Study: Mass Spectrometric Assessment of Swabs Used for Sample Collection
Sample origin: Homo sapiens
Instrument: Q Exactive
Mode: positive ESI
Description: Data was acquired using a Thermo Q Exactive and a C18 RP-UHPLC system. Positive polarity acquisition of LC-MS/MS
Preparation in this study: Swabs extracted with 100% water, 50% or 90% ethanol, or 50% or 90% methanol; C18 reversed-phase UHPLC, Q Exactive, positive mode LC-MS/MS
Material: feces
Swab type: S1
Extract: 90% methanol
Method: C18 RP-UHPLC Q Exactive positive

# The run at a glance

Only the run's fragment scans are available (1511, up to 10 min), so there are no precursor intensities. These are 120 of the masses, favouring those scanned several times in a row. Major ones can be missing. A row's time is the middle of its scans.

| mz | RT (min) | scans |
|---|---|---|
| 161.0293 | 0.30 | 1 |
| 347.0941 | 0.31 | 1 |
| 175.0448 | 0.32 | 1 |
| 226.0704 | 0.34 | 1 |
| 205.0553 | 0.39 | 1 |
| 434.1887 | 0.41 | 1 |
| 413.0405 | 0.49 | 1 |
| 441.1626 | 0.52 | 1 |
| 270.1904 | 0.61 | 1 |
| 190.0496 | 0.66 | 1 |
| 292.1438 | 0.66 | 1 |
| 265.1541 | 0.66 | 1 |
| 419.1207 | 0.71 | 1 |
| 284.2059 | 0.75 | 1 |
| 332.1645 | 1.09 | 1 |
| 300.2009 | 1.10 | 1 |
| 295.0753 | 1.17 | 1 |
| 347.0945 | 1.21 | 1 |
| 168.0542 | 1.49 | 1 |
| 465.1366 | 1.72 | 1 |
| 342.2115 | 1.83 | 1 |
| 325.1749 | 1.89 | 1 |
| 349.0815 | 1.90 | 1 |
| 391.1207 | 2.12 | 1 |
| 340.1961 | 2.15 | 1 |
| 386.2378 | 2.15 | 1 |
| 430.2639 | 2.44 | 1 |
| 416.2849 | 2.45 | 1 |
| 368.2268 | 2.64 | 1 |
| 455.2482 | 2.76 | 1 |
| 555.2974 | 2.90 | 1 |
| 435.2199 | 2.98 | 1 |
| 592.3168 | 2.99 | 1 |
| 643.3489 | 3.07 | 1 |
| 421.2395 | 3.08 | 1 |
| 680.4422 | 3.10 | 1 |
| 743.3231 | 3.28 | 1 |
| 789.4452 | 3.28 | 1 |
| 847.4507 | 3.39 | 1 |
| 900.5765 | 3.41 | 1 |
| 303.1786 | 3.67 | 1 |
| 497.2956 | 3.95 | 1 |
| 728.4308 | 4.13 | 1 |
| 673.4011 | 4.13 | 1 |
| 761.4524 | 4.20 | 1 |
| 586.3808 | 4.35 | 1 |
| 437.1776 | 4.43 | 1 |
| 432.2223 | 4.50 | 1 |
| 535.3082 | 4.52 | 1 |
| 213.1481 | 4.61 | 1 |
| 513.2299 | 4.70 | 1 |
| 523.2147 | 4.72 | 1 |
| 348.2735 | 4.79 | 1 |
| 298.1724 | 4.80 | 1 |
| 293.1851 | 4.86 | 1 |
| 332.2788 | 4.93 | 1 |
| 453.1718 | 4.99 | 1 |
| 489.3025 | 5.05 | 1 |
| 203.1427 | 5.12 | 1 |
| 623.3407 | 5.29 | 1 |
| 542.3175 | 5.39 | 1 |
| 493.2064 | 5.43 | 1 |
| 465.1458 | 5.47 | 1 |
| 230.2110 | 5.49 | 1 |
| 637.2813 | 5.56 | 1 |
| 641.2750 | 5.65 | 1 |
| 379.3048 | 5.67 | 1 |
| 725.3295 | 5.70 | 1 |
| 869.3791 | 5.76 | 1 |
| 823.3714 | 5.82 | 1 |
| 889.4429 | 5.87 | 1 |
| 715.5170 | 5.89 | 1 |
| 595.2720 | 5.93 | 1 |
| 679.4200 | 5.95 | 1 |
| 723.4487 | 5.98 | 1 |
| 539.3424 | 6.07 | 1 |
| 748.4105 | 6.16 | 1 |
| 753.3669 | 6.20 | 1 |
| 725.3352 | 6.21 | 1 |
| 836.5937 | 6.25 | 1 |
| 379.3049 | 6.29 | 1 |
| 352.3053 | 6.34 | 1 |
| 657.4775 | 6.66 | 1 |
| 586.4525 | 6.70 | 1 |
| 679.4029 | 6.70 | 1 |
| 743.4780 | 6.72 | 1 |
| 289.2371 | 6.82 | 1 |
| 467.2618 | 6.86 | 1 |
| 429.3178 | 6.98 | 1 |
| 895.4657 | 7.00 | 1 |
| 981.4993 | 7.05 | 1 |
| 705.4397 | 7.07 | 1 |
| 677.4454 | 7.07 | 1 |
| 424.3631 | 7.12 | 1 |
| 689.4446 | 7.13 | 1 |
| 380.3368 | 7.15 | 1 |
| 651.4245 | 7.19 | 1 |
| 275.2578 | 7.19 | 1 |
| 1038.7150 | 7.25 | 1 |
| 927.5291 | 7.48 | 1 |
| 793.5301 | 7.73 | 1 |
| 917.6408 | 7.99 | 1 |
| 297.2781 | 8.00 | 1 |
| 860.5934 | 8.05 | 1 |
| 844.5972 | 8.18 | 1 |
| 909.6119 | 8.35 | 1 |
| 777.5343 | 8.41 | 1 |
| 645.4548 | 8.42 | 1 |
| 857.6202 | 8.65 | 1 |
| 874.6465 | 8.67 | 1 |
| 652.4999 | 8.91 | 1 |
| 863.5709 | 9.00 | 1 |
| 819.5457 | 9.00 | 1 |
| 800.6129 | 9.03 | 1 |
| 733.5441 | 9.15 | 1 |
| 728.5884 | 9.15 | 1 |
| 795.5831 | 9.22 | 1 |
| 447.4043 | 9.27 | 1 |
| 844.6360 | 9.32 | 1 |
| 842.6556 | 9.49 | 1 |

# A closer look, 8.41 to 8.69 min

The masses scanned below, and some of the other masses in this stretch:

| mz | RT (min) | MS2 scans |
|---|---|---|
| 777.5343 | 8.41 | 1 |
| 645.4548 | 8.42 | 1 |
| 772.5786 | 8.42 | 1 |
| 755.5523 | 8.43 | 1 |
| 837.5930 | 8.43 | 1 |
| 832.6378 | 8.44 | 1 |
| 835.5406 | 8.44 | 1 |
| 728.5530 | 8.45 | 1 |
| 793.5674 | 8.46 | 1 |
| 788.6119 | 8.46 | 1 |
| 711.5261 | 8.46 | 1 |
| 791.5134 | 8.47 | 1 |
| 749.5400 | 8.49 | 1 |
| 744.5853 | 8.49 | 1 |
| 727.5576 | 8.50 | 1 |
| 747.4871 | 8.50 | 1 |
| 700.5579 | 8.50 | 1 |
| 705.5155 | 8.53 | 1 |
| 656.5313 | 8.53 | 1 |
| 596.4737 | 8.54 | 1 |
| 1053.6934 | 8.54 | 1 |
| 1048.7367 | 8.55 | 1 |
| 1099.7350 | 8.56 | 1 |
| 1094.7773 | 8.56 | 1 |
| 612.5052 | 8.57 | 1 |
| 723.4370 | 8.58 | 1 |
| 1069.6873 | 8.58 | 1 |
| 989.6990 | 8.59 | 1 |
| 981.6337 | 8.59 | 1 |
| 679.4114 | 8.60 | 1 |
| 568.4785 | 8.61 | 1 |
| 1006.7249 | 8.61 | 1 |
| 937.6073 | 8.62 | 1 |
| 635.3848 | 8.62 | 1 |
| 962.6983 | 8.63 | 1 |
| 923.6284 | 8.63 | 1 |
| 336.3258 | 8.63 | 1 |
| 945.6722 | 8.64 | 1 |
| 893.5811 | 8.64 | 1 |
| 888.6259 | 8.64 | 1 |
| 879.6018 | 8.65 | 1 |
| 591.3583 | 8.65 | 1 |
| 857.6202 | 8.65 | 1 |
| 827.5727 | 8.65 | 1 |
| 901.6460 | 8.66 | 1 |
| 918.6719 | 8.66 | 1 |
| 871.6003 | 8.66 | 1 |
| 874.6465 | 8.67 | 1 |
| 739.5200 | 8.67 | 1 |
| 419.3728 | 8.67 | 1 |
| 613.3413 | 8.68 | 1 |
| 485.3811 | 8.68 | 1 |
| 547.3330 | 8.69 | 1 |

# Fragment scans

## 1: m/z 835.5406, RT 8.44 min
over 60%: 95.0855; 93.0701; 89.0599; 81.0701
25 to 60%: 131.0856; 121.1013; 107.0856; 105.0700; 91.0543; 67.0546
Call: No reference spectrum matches. No confident formula. By mass alone: 121.1013 C9H13+, 107.0856 C8H11+, 105.0700 C8H9+, 95.0855 C7H11+, 93.0701 C7H9+, 91.0543 C7H7+, 89.0599 C4H9O2+, 81.0701 C6H9+, 67.0546 C5H7+.

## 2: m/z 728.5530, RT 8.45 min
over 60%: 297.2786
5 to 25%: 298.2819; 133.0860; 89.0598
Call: Likely formula C37H74O12 ([M+NH4]+, ion C37H78NO12+). Estimated probability 0.87.
Candidates for C37H74O12 [M+NH4]+, with the chance of each: CCCCCCCCCCCCCCCCC(=O)OCCOCCOCCOCCOCCOCCOCCOCCOCCOCCO (in silico), p=19%; none of these, p=81%
Annotated peaks: m/z 297.2786 C19H37O2+; m/z 89.0598 C4H9O2+

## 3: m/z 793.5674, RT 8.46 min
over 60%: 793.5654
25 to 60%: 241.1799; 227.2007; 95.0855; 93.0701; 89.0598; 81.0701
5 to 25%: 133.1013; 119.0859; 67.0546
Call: Likely formula C40H82O13 ([M+Na]+, ion C40H82NaO13+). Estimated probability 0.89. Likely class: Organooxygen compounds. Another ion of the same compound would help confirm this.
Annotated peaks: m/z 793.5654 C40H82NaO13+ (precursor); m/z 241.1799 C14H25O3+; m/z 227.2007 C14H27O2+; m/z 119.0859 C9H11+; m/z 95.0855 C7H11+; m/z 93.0701 C7H9+; m/z 89.0598 C4H9O2+; m/z 81.0701 C6H9+; m/z 67.0546 C5H7+

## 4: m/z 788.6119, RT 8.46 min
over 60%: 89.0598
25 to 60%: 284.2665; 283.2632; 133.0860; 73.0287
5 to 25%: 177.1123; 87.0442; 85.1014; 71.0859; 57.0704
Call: Elutes with scan 3, and together they fit one molecule, C40H82O13, as [M+Na]+ there and [M+NH4]+ here. So this ion is probably C40H86NO13+.
Annotated peaks: m/z 283.2632 C18H35O2+; m/z 89.0598 C4H9O2+; m/z 87.0442 C4H7O2+; m/z 85.1014 C6H13+; m/z 73.0287 C3H5O2+; m/z 71.0859 C5H11+; m/z 57.0704 C4H9+

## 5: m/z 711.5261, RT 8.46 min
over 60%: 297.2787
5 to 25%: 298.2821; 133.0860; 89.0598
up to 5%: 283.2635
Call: Comes out with scan 2, and together they fit one molecule, C37H74O12, as [M+NH4]+ there and [M+H]+ here. The ion is then C37H75O12+.
Annotated peaks: m/z 297.2787 C19H37O2+; m/z 89.0598 C4H9O2+

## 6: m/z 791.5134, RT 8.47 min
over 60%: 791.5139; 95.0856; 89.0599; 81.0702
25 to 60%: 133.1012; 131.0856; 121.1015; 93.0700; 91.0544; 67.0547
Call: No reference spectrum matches. No confident formula. By mass alone: 121.1015 C9H13+, 95.0856 C7H11+, 93.0700 C7H9+, 91.0544 C7H7+, 89.0599 C4H9O2+, 81.0702 C6H9+, 67.0547 C5H7+.

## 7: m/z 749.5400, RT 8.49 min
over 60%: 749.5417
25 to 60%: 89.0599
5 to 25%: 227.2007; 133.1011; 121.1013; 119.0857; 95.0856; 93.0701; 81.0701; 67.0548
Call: Likely formula C38H78O12 ([M+Na]+, ion C38H78NaO12+). Another ion of the same compound would help confirm this. Estimated probability 0.71.
Annotated peaks: m/z 749.5417 C38H78NaO12+ (precursor); m/z 227.2007 C14H27O2+; m/z 121.1013 C9H13+; m/z 119.0857 C9H11+; m/z 95.0856 C7H11+; m/z 93.0701 C7H9+; m/z 89.0599 C4H9O2+; m/z 81.0701 C6H9+; m/z 67.0548 C5H7+

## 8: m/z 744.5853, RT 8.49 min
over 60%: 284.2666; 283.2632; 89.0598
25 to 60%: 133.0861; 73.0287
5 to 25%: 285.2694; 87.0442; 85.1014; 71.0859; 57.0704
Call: Appears at about the same time as scan 7, and together they fit one molecule, C38H78O12, as [M+Na]+ there and [M+NH4]+ here. [M+NH4]+ of C38H78O12; probably CCCCCCCCCCCCCCCCOCCOCCOCCOCCOCCOCCOCCOCCOCCOCCOCCO or a near isomer. Estimated probability 0.73.
Annotated peaks: m/z 283.2632 C18H35O2+; m/z 89.0598 C4H9O2+; m/z 87.0442 C4H7O2+; m/z 85.1014 C6H13+; m/z 73.0287 C3H5O2+; m/z 71.0859 C5H11+; m/z 57.0704 C4H9+

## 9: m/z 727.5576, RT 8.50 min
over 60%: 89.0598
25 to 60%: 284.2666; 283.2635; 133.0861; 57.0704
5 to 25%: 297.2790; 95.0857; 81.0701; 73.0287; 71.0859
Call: Appears at about the same time as scan 8, and together they fit one molecule, C38H78O12, as [M+NH4]+ there and [M+H]+ here. The ion is then C38H79O12+.
Annotated peaks: m/z 297.2790 C19H37O2+; m/z 283.2635 C18H35O2+; m/z 95.0857 C7H11+; m/z 89.0598 C4H9O2+; m/z 81.0701 C6H9+; m/z 73.0287 C3H5O2+; m/z 71.0859 C5H11+; m/z 57.0704 C4H9+

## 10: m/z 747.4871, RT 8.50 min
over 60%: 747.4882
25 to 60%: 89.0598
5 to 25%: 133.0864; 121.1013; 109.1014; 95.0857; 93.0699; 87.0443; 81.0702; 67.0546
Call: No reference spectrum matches. Candidate ion formulas, none certain: C39H71O13+, score 0.63. The first would be C39H70O13 as [M+H]+. Assuming C39H71O13+: assigned product ions: 121.1013 C9H13+, 109.1014 C8H13+, 95.0857 C7H11+, 93.0699 C7H9+, 89.0598 C4H9O2+, 87.0443 C4H7O2+, 81.0702 C6H9+, 67.0546 C5H7+.

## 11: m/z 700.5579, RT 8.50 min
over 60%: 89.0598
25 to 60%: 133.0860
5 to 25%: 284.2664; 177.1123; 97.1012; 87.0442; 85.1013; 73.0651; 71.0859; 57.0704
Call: Tentatively CCCCCCCCCCCCCCCCOCCOCCOCCOCCOCCOCCOCCOCCOCCOCCO or a related isomer (C36H74O11, [M+NH4]+). Estimated probability 0.52. Likely class: Organooxygen compounds.
Candidates for C36H74O11 [M+NH4]+, with the chance of each: CCCCCCCCCCCCCCCCOCCOCCOCCOCCOCCOCCOCCOCCOCCOCCO, p=40%; none of these, p=60%
Annotated peaks: m/z 97.1012 C7H13+; m/z 89.0598 C4H9O2+; m/z 87.0442 C4H7O2+; m/z 85.1013 C6H13+; m/z 73.0651 C4H9O+; m/z 71.0859 C5H11+; m/z 57.0704 C4H9+

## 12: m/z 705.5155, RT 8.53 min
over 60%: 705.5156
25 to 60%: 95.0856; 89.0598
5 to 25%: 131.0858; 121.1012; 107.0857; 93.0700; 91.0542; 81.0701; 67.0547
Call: Elutes with scan 11, and together they fit one molecule, C36H74O11, as [M+NH4]+ there and [M+Na]+ here. Going by this scan only: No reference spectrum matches. Candidate ion formulas, none certain: C38H73O11+, score 0.29; C37H74N2O8P+, score 0.14. By mass alone: 121.1012 C9H13+, 107.0857 C8H11+, 95.0856 C7H11+, 93.0700 C7H9+, 91.0542 C7H7+, 89.0598 C4H9O2+, 81.0701 C6H9+, 67.0547 C5H7+.

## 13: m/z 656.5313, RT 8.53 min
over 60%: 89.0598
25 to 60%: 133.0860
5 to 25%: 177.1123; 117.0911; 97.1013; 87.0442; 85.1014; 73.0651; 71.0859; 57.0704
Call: [M+NH4]+ of C34H70O10; probably CCCCCCCCCCCCCCCCOCCOCCOCCOCCOCCOCCOCCOCCOCCO or a near isomer. Estimated probability 0.71. Likely class: Organooxygen compounds.
Annotated peaks: m/z 117.0911 C6H13O2+; m/z 97.1013 C7H13+; m/z 87.0442 C4H7O2+; m/z 85.1014 C6H13+; m/z 73.0651 C4H9O+; m/z 71.0859 C5H11+; m/z 57.0704 C4H9+

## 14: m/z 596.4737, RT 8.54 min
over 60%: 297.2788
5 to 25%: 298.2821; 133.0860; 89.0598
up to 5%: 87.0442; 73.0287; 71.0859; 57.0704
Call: Likely formula C31H62O9 ([M+NH4]+, ion C31H66NO9+). Estimated probability 0.90. Likely class: Fatty Acyls.
Candidates for C31H62O9 [M+NH4]+, with the chance of each: CCCCCCCCCCCCCCCCC(=O)OCCOCCOCCOCCOCCOCCOCCO (in silico), p=20%; none of these, p=80%
Annotated peaks: m/z 297.2788 C19H37O2+; m/z 57.0704 C4H9+

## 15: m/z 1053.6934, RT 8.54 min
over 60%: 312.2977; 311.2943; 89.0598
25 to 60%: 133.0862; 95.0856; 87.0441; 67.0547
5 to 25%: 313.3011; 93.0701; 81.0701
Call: Likely formula C52H102O19 ([M+Na]+, ion C52H102NaO19+). Another ion of the same compound would help confirm this. Estimated probability 0.72.
Annotated peaks: m/z 311.2943 C20H39O2+; m/z 95.0856 C7H11+; m/z 93.0701 C7H9+; m/z 89.0598 C4H9O2+; m/z 87.0441 C4H7O2+; m/z 81.0701 C6H9+; m/z 67.0547 C5H7+

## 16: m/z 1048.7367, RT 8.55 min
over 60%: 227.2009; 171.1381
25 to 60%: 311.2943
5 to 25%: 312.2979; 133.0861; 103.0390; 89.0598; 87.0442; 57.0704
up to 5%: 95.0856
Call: Appears at about the same time as scan 15, and together they fit one molecule, C52H102O19, as [M+Na]+ there and [M+NH4]+ here. The ion is then C52H106NO19+.
Candidates for C52H102O19 [M+NH4]+, with the chance of each: CCCCCCCCCCCC(=O)OCCOCCOCCOCCOCCOCCOCCOCCOCCOCCOCCOCCOCCOCCOCCOCCOC(=O)CCCCCCC (in silico), p=19%; none of these, p=81%
Annotated peaks: m/z 311.2943 C20H39O2+; m/z 227.2009 C14H27O2+; m/z 171.1381 C10H19O2+; m/z 103.0390 C4H7O3+; m/z 95.0856 C7H11+; m/z 89.0598 C4H9O2+; m/z 87.0442 C4H7O2+; m/z 57.0704 C4H9+

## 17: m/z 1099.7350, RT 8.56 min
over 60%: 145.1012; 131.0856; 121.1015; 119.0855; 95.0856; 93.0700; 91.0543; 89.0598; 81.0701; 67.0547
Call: Likely formula C54H108O20 ([M+Na]+, ion C54H108NaO20+). Another ion of the same compound would help confirm this. Estimated probability 0.73.
Annotated peaks: m/z 145.1012 C11H13+; m/z 121.1015 C9H13+; m/z 119.0855 C9H11+; m/z 95.0856 C7H11+; m/z 93.0700 C7H9+; m/z 91.0543 C7H7+; m/z 89.0598 C4H9O2+; m/z 81.0701 C6H9+; m/z 67.0547 C5H7+

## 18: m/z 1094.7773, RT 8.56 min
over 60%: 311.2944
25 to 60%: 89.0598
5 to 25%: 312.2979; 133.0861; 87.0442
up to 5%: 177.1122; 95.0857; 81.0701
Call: Appears at about the same time as scan 17, and the two masses fit one molecule, C54H108O20, as [M+Na]+ there and [M+NH4]+ here. So this ion is probably C54H112NO20+.
Candidates for C54H108O20 [M+NH4]+, with the chance of each: CCCCCCCCCCCCCCCCCC(=O)OCCOCCOCCOCCOCCOCCOCCOCCOCCOCCOCCOCCOCCOCCOCCOCCOCCOCCO (in silico), p=22%; none of these, p=78%
Annotated peaks: m/z 311.2944 C20H39O2+; m/z 89.0598 C4H9O2+; m/z 87.0442 C4H7O2+

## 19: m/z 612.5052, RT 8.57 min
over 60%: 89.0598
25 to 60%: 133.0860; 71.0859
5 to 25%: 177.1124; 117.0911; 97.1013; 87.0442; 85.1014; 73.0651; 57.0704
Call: Likely formula C32H66O9 ([M+NH4]+, ion C32H70NO9+). Estimated probability 0.84.
Candidates for C32H66O9 [M+NH4]+, with the chance of each: CCCCCCCCCCCCCCCCOCCOCCOCCOCCOCCOCCOCCOCCO, p=47%; none of these, p=53%
Annotated peaks: m/z 117.0911 C6H13O2+; m/z 97.1013 C7H13+; m/z 87.0442 C4H7O2+; m/z 85.1014 C6H13+; m/z 73.0651 C4H9O+; m/z 71.0859 C5H11+; m/z 57.0704 C4H9+

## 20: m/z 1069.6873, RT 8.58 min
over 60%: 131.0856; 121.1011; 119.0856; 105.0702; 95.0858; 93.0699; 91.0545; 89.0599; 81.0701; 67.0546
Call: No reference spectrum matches. No confident formula. By mass alone: 121.1011 C9H13+, 119.0856 C9H11+, 105.0702 C8H9+, 95.0858 C7H11+, 93.0699 C7H9+, 91.0545 C7H7+, 89.0599 C4H9O2+, 81.0701 C6H9+, 67.0546 C5H7+.

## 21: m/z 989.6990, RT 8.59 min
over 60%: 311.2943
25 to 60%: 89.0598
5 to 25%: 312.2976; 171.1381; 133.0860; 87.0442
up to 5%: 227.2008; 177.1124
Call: Ion formula probably C50H101O18+. Another ion of the same compound would help confirm this. Estimated probability 0.59.
Annotated peaks: m/z 311.2943 C20H39O2+; m/z 227.2008 C14H27O2+; m/z 171.1381 C10H19O2+; m/z 89.0598 C4H9O2+; m/z 87.0442 C4H7O2+

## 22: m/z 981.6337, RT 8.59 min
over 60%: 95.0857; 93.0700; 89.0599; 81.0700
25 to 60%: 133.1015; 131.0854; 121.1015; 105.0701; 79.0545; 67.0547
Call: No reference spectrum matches. No confident formula. By mass alone: 121.1015 C9H13+, 105.0701 C8H9+, 95.0857 C7H11+, 93.0700 C7H9+, 89.0599 C4H9O2+, 81.0700 C6H9+, 79.0545 C6H7+, 67.0547 C5H7+.

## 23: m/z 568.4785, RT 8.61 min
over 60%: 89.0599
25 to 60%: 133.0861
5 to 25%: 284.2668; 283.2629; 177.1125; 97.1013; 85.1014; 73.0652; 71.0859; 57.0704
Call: Tentatively CCCCCCCCCCCCCCCCOCCOCCOCCOCCOCCOCCOCCO or a related isomer (C30H62O8, [M+NH4]+). Estimated probability 0.65. Likely class: Organooxygen compounds.
Annotated peaks: m/z 283.2629 C18H35O2+; m/z 97.1013 C7H13+; m/z 85.1014 C6H13+; m/z 73.0652 C4H9O+; m/z 71.0859 C5H11+; m/z 57.0704 C4H9+

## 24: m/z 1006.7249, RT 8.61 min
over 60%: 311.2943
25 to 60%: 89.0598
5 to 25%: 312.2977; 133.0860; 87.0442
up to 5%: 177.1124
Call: Likely formula C50H100O18 ([M+NH4]+, ion C50H104NO18+). Estimated probability 0.93.
Candidates for C50H100O18 [M+NH4]+, with the chance of each: CCCCCCCCCCCCCCCCCC(=O)OCCOCCOCCOCCOCCOCCOCCOCCOCCOCCOCCOCCOCCOCCOCCOCCO (in silico), p=21%; none of these, p=79%
Annotated peaks: m/z 311.2943 C20H39O2+; m/z 89.0598 C4H9O2+; m/z 87.0442 C4H7O2+

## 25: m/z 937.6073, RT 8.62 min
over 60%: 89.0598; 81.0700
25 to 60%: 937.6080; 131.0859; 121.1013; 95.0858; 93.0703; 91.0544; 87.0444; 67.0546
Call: Likely formula C46H90O17 ([M+Na]+, ion C46H90NaO17+). Estimated probability 0.88. Likely class: Carboxylic acids and derivatives. Another ion of the same compound would help confirm this.
Annotated peaks: m/z 937.6080 C46H90NaO17+ (precursor); m/z 121.1013 C9H13+; m/z 95.0858 C7H11+; m/z 93.0703 C7H9+; m/z 91.0544 C7H7+; m/z 89.0598 C4H9O2+; m/z 87.0444 C4H7O2+; m/z 81.0700 C6H9+; m/z 67.0546 C5H7+

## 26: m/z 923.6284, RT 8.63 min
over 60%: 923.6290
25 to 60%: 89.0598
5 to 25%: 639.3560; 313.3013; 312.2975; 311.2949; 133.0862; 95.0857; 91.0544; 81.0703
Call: Tentatively CCCCCCCCCCCCCCCCCC(=O)OCCOCCOCCOCCOCCOCCOCCOCCOCCOCCOCCOCCOCCOCCO or a related isomer (C46H92O16, [M+Na]+). Another ion of the same compound would help confirm this. Estimated probability 0.64.
Annotated peaks: m/z 923.6290 C46H92NaO16+ (precursor); m/z 639.3560 C28H56NaO14+; m/z 311.2949 C20H39O2+; m/z 95.0857 C7H11+; m/z 91.0544 C7H7+; m/z 89.0598 C4H9O2+; m/z 81.0703 C6H9+

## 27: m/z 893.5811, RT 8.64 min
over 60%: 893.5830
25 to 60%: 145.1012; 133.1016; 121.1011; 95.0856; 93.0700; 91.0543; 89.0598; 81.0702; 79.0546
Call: Tentatively CCCCCCCCCCCCCCCCCC(=O)OCCOCCOCCOCCOCCOCCOCCOCCOCCOCCOCCOCCOCC(=O)O or a related isomer (C44H86O16, [M+Na]+). Estimated probability 0.61. Likely class: Carboxylic acids and derivatives. Another ion of the same compound would help confirm this.
Annotated peaks: m/z 893.5830 C44H86NaO16+ (precursor); m/z 145.1012 C11H13+; m/z 121.1011 C9H13+; m/z 95.0856 C7H11+; m/z 93.0700 C7H9+; m/z 91.0543 C7H7+; m/z 89.0598 C4H9O2+; m/z 81.0702 C6H9+; m/z 79.0546 C6H7+

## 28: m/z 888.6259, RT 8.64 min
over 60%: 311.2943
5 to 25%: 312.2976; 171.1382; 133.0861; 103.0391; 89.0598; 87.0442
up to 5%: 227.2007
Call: Comes out with scan 27, and together they fit one molecule, C44H86O16, as [M+Na]+ there and [M+NH4]+ here. Tentatively CCCCCCCCCCCCCCCCCC(=O)OCCOCCOCCOCCOCCOCCOCCOCCOCCOCCOCCOCCOCC(=O)O or a related isomer (C44H86O16, [M+NH4]+). Estimated probability 0.68. Likely class: Carboxylic acids and derivatives.
Annotated peaks: m/z 311.2943 C20H39O2+; m/z 227.2007 C14H27O2+; m/z 171.1382 C10H19O2+; m/z 103.0391 C4H7O3+; m/z 89.0598 C4H9O2+; m/z 87.0442 C4H7O2+

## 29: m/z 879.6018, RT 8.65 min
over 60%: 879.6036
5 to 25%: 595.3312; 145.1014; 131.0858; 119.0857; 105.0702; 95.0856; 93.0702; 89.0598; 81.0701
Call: Likely formula C44H88O15 ([M+Na]+, ion C44H88NaO15+). Another ion of the same compound would help confirm this. Estimated probability 0.82.
Annotated peaks: m/z 879.6036 C44H88NaO15+ (precursor); m/z 595.3312 C26H52NaO13+; m/z 145.1014 C11H13+; m/z 119.0857 C9H11+; m/z 105.0702 C8H9+; m/z 95.0856 C7H11+; m/z 93.0702 C7H9+; m/z 89.0598 C4H9O2+; m/z 81.0701 C6H9+

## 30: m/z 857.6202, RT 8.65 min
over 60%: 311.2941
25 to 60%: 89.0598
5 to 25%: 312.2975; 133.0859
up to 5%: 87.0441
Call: Comes out with scan 29, and together they fit one molecule, C44H88O15, as [M+Na]+ there and [M+H]+ here. So this ion is probably C44H89O15+.
Annotated peaks: m/z 311.2941 C20H39O2+; m/z 89.0598 C4H9O2+

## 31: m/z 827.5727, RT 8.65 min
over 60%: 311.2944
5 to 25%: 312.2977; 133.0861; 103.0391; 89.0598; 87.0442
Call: Tentatively CCCCCCCCCCCCCCCCCC(=O)OCCOCCOCCOCCOCCOCCOCCOCCOCCOCCOCCOCC(=O)O or a related isomer (C42H82O15, [M+H]+). Estimated probability 0.64. Likely class: Carboxylic acids and derivatives.
Annotated peaks: m/z 311.2944 C20H39O2+; m/z 103.0391 C4H7O3+; m/z 89.0598 C4H9O2+; m/z 87.0442 C4H7O2+

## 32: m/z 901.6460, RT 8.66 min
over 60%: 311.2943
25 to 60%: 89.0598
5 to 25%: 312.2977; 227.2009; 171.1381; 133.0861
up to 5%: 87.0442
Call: Appears at about the same time as scan 26, and together they fit one molecule, C46H92O16, as [M+Na]+ there and [M+H]+ here. So this ion is probably C46H93O16+.
Candidates for C46H92O16 [M+H]+, with the chance of each: CCCCCCCCCCCCCCCCCC(=O)OCCOCCOCCOCCOCCOCCOCCOCCOCCOCCOCCOCCOCCOCCO, p=49%; none of these, p=51%
Annotated peaks: m/z 311.2943 C20H39O2+; m/z 227.2009 C14H27O2+; m/z 171.1381 C10H19O2+; m/z 89.0598 C4H9O2+; m/z 87.0442 C4H7O2+

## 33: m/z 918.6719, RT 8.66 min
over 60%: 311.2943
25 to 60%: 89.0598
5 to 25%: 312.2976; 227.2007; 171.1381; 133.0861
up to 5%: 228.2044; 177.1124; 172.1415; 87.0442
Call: Comes out with scan 26, and the two masses fit one molecule, C46H92O16, as [M+Na]+ there and [M+NH4]+ here. Tentatively CCCCCCCCCCCCCCCCCC(=O)OCCOCCOCCOCCOCCOCCOCCOCCOCCOCCOCCOCCOCCOCCO or a related isomer (C46H92O16, [M+NH4]+). Estimated probability 0.70. Likely class: Fatty Acyls.
Annotated peaks: m/z 311.2943 C20H39O2+; m/z 227.2007 C14H27O2+; m/z 171.1381 C10H19O2+; m/z 89.0598 C4H9O2+; m/z 87.0442 C4H7O2+

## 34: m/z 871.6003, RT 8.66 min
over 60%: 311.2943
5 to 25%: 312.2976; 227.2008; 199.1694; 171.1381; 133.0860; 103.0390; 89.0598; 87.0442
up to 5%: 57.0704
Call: Appears at about the same time as scan 27, and together they fit one molecule, C44H86O16, as [M+Na]+ there and [M+H]+ here. Tentatively CCCCCCCCCCCCCCCCCC(=O)OCCOCCOCCOCCOCCOCCOCCOCCOCCOCCOCCOCCOCC(=O)O or a related isomer (C44H86O16, [M+H]+). Estimated probability 0.52.
Annotated peaks: m/z 311.2943 C20H39O2+; m/z 227.2008 C14H27O2+; m/z 199.1694 C12H23O2+; m/z 171.1381 C10H19O2+; m/z 103.0390 C4H7O3+; m/z 89.0598 C4H9O2+; m/z 87.0442 C4H7O2+

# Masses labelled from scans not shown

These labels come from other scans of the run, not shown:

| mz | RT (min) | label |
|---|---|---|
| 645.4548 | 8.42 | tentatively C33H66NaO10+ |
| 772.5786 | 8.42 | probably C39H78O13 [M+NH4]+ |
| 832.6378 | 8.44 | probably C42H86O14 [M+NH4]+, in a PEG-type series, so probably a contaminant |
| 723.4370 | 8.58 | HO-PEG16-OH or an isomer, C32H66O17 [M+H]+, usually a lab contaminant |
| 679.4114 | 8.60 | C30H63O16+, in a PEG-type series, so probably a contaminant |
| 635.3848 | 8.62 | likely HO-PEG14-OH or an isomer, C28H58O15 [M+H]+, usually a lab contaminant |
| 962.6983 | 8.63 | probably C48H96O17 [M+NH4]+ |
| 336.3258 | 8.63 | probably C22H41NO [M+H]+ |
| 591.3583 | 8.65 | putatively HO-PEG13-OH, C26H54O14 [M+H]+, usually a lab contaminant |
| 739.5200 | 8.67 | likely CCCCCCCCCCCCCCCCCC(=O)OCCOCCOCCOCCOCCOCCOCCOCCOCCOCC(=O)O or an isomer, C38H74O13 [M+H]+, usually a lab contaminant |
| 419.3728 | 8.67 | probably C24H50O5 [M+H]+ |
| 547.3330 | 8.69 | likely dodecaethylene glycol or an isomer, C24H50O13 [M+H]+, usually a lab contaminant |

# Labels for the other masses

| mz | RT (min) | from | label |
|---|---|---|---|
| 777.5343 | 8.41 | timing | probably [M+Na]+ of the molecule that gives 772.5786 (C39H78O13) |
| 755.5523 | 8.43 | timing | probably [M+H]+ of the molecule that gives 772.5786 (C39H78O13) |
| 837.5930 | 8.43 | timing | probably [M+Na]+ of the molecule that gives 832.6378 (C42H86O14), in a PEG-type series, so probably a contaminant |
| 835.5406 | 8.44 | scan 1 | unknown |
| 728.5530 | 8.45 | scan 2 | probably C37H74O12 [M+NH4]+ |
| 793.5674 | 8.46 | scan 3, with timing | probably [M+Na]+ of the molecule that gives 788.6119 (C40H82O13), in a PEG-type series, so probably a contaminant |
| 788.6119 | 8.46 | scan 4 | probably C40H82O13 [M+NH4]+, in a PEG-type series, so probably a contaminant |
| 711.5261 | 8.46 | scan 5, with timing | probably [M+H]+ of the molecule that gives 728.5530 (C37H74O12) |
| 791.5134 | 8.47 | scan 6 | unknown |
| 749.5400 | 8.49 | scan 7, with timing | probably [M+Na]+ of the molecule that gives 744.5853 (C38H78O12), usually a lab contaminant |
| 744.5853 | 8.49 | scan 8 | likely CCCCCCCCCCCCCCCCOCCOCCOCCOCCOCCOCCOCCOCCOCCOCCOCCO or an isomer, C38H78O12 [M+NH4]+, usually a lab contaminant |
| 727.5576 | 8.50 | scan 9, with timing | probably [M+H]+ of the molecule that gives 744.5853 (C38H78O12), usually a lab contaminant |
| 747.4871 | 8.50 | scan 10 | unknown |
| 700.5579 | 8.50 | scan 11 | tentatively CCCCCCCCCCCCCCCCOCCOCCOCCOCCOCCOCCOCCOCCOCCOCCO or an isomer, C36H74O11 [M+NH4]+, usually a lab contaminant |
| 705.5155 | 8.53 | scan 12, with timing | probably [M+Na]+ of the molecule that gives 700.5579 (C36H74O11), usually a lab contaminant |
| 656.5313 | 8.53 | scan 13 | likely CCCCCCCCCCCCCCCCOCCOCCOCCOCCOCCOCCOCCOCCOCCO or an isomer, C34H70O10 [M+NH4]+, usually a lab contaminant |
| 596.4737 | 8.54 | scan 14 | probably C31H62O9 [M+NH4]+ |
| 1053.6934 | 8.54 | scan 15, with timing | probably [M+Na]+ of the molecule that gives 1048.7367 (C52H102O19) |
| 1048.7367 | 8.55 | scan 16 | probably C52H102O19 [M+NH4]+ |
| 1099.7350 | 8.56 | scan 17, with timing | probably [M+Na]+ of the molecule that gives 1094.7773 (C54H108O20) |
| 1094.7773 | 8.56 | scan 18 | probably C54H108O20 [M+NH4]+ |
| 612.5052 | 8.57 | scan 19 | probably C32H66O9 [M+NH4]+, in a PEG-type series, so probably a contaminant |
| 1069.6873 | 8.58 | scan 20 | unknown |
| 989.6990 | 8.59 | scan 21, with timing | probably [M+H]+ of the molecule that gives 1006.7249 (C50H100O18) |
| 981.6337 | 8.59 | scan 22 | unknown |
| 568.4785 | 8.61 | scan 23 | tentatively CCCCCCCCCCCCCCCCOCCOCCOCCOCCOCCOCCOCCO or an isomer, C30H62O8 [M+NH4]+, usually a lab contaminant |
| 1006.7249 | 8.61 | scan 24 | probably C50H100O18 [M+NH4]+ |
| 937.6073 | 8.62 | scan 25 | probably C46H90O17 [M+Na]+ |
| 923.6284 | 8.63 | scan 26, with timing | probably [M+Na]+ of the molecule that gives 918.6719 (C46H92O16), usually a lab contaminant |
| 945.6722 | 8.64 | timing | probably [M+H]+ of the molecule that gives 962.6983 (C48H96O17) |
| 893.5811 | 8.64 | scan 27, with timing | probably [M+Na]+ of the molecule that gives 871.6003 (C44H86O16), usually a lab contaminant |
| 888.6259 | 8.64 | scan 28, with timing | probably [M+NH4]+ of the molecule that gives 871.6003 (C44H86O16), usually a lab contaminant |
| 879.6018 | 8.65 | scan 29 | probably C44H88O15 [M+Na]+ |
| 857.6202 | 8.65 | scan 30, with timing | probably [M+H]+ of the molecule that gives 879.6018 (C44H88O15) |
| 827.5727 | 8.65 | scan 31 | tentatively CCCCCCCCCCCCCCCCCC(=O)OCCOCCOCCOCCOCCOCCOCCOCCOCCOCCOCCOCC(=O)O or an isomer, C42H82O15 [M+H]+, usually a lab contaminant |
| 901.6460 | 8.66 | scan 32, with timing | probably [M+H]+ of the molecule that gives 918.6719 (C46H92O16), usually a lab contaminant |
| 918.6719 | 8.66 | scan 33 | tentatively CCCCCCCCCCCCCCCCCC(=O)OCCOCCOCCOCCOCCOCCOCCOCCOCCOCCOCCOCCOCCOCCO or an isomer, C46H92O16 [M+NH4]+, usually a lab contaminant |
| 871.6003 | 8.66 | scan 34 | tentatively CCCCCCCCCCCCCCCCCC(=O)OCCOCCOCCOCCOCCOCCOCCOCCOCCOCCOCCOCCOCC(=O)O or an isomer, C44H86O16 [M+H]+, usually a lab contaminant |
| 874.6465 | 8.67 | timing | probably [M+NH4]+ of the molecule that gives 879.6018 (C44H88O15) |
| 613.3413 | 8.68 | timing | probably [M+Na]+ of the molecule that gives 591.3583 (putatively HO-PEG13-OH), usually a lab contaminant |
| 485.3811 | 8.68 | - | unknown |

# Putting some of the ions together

- At 8.42 min, 3 masses probably come from one molecule, C39H78O13: 772.5786 [M+NH4]+, 755.5523 [M+H]+ and 777.5343 [M+Na]+.
- At 8.44 min, 2 masses probably come from one molecule, C42H86O14, in a PEG-type series, so probably a contaminant: 832.6378 [M+NH4]+ and 837.5930 [M+Na]+.
- At 8.45 min, 2 masses probably come from one molecule, C37H74O12: 728.5530 [M+NH4]+ and 711.5261 [M+H]+.
- At 8.46 min, 2 masses probably come from one molecule, C40H82O13, in a PEG-type series, so probably a contaminant: 788.6119 [M+NH4]+ and 793.5674 [M+Na]+.
- At 8.49 min, 3 masses probably come from one molecule, likely CCCCCCCCCCCCCCCCOCCOCCOCCOCCOCCOCCOCCOCCOCCOCCOCCO or an isomer (C38H78O12), usually a lab contaminant: 744.5853 [M+NH4]+, 727.5576 [M+H]+ and 749.5400 [M+Na]+.
- At 8.50 min, 2 masses probably come from one molecule, tentatively CCCCCCCCCCCCCCCCOCCOCCOCCOCCOCCOCCOCCOCCOCCOCCO or an isomer (C36H74O11), usually a lab contaminant: 700.5579 [M+NH4]+ and 705.5155 [M+Na]+.
- At 8.55 min, 2 masses probably come from one molecule, C52H102O19: 1048.7367 [M+NH4]+ and 1053.6934 [M+Na]+.
- At 8.56 min, 2 masses probably come from one molecule, C54H108O20: 1094.7773 [M+NH4]+ and 1099.7350 [M+Na]+.
- At 8.61 min, 2 masses probably come from one molecule, C50H100O18: 1006.7249 [M+NH4]+ and 989.6990 [M+H]+.
- At 8.63 min, 2 masses probably come from one molecule, C48H96O17: 962.6983 [M+NH4]+ and 945.6722 [M+H]+.
- At 8.65 min, 3 masses probably come from one molecule, C44H88O15: 879.6018 [M+Na]+, 857.6202 [M+H]+ and 874.6465 [M+NH4]+.
- At 8.65 min, 2 masses probably come from one molecule, putatively HO-PEG13-OH (C26H54O14), usually a lab contaminant: 591.3583 [M+H]+ and 613.3413 [M+Na]+.
- At 8.66 min, 3 masses probably come from one molecule, tentatively CCCCCCCCCCCCCCCCCC(=O)OCCOCCOCCOCCOCCOCCOCCOCCOCCOCCOCCOCCOCCOCCO or an isomer (C46H92O16), usually a lab contaminant: 918.6719 [M+NH4]+, 901.6460 [M+H]+ and 923.6284 [M+Na]+.
- At 8.66 min, 3 masses probably come from one molecule, tentatively CCCCCCCCCCCCCCCCCC(=O)OCCOCCOCCOCCOCCOCCOCCOCCOCCOCCOCCOCCOCC(=O)O or an isomer (C44H86O16), usually a lab contaminant: 871.6003 [M+H]+, 893.5811 [M+Na]+ and 888.6259 [M+NH4]+.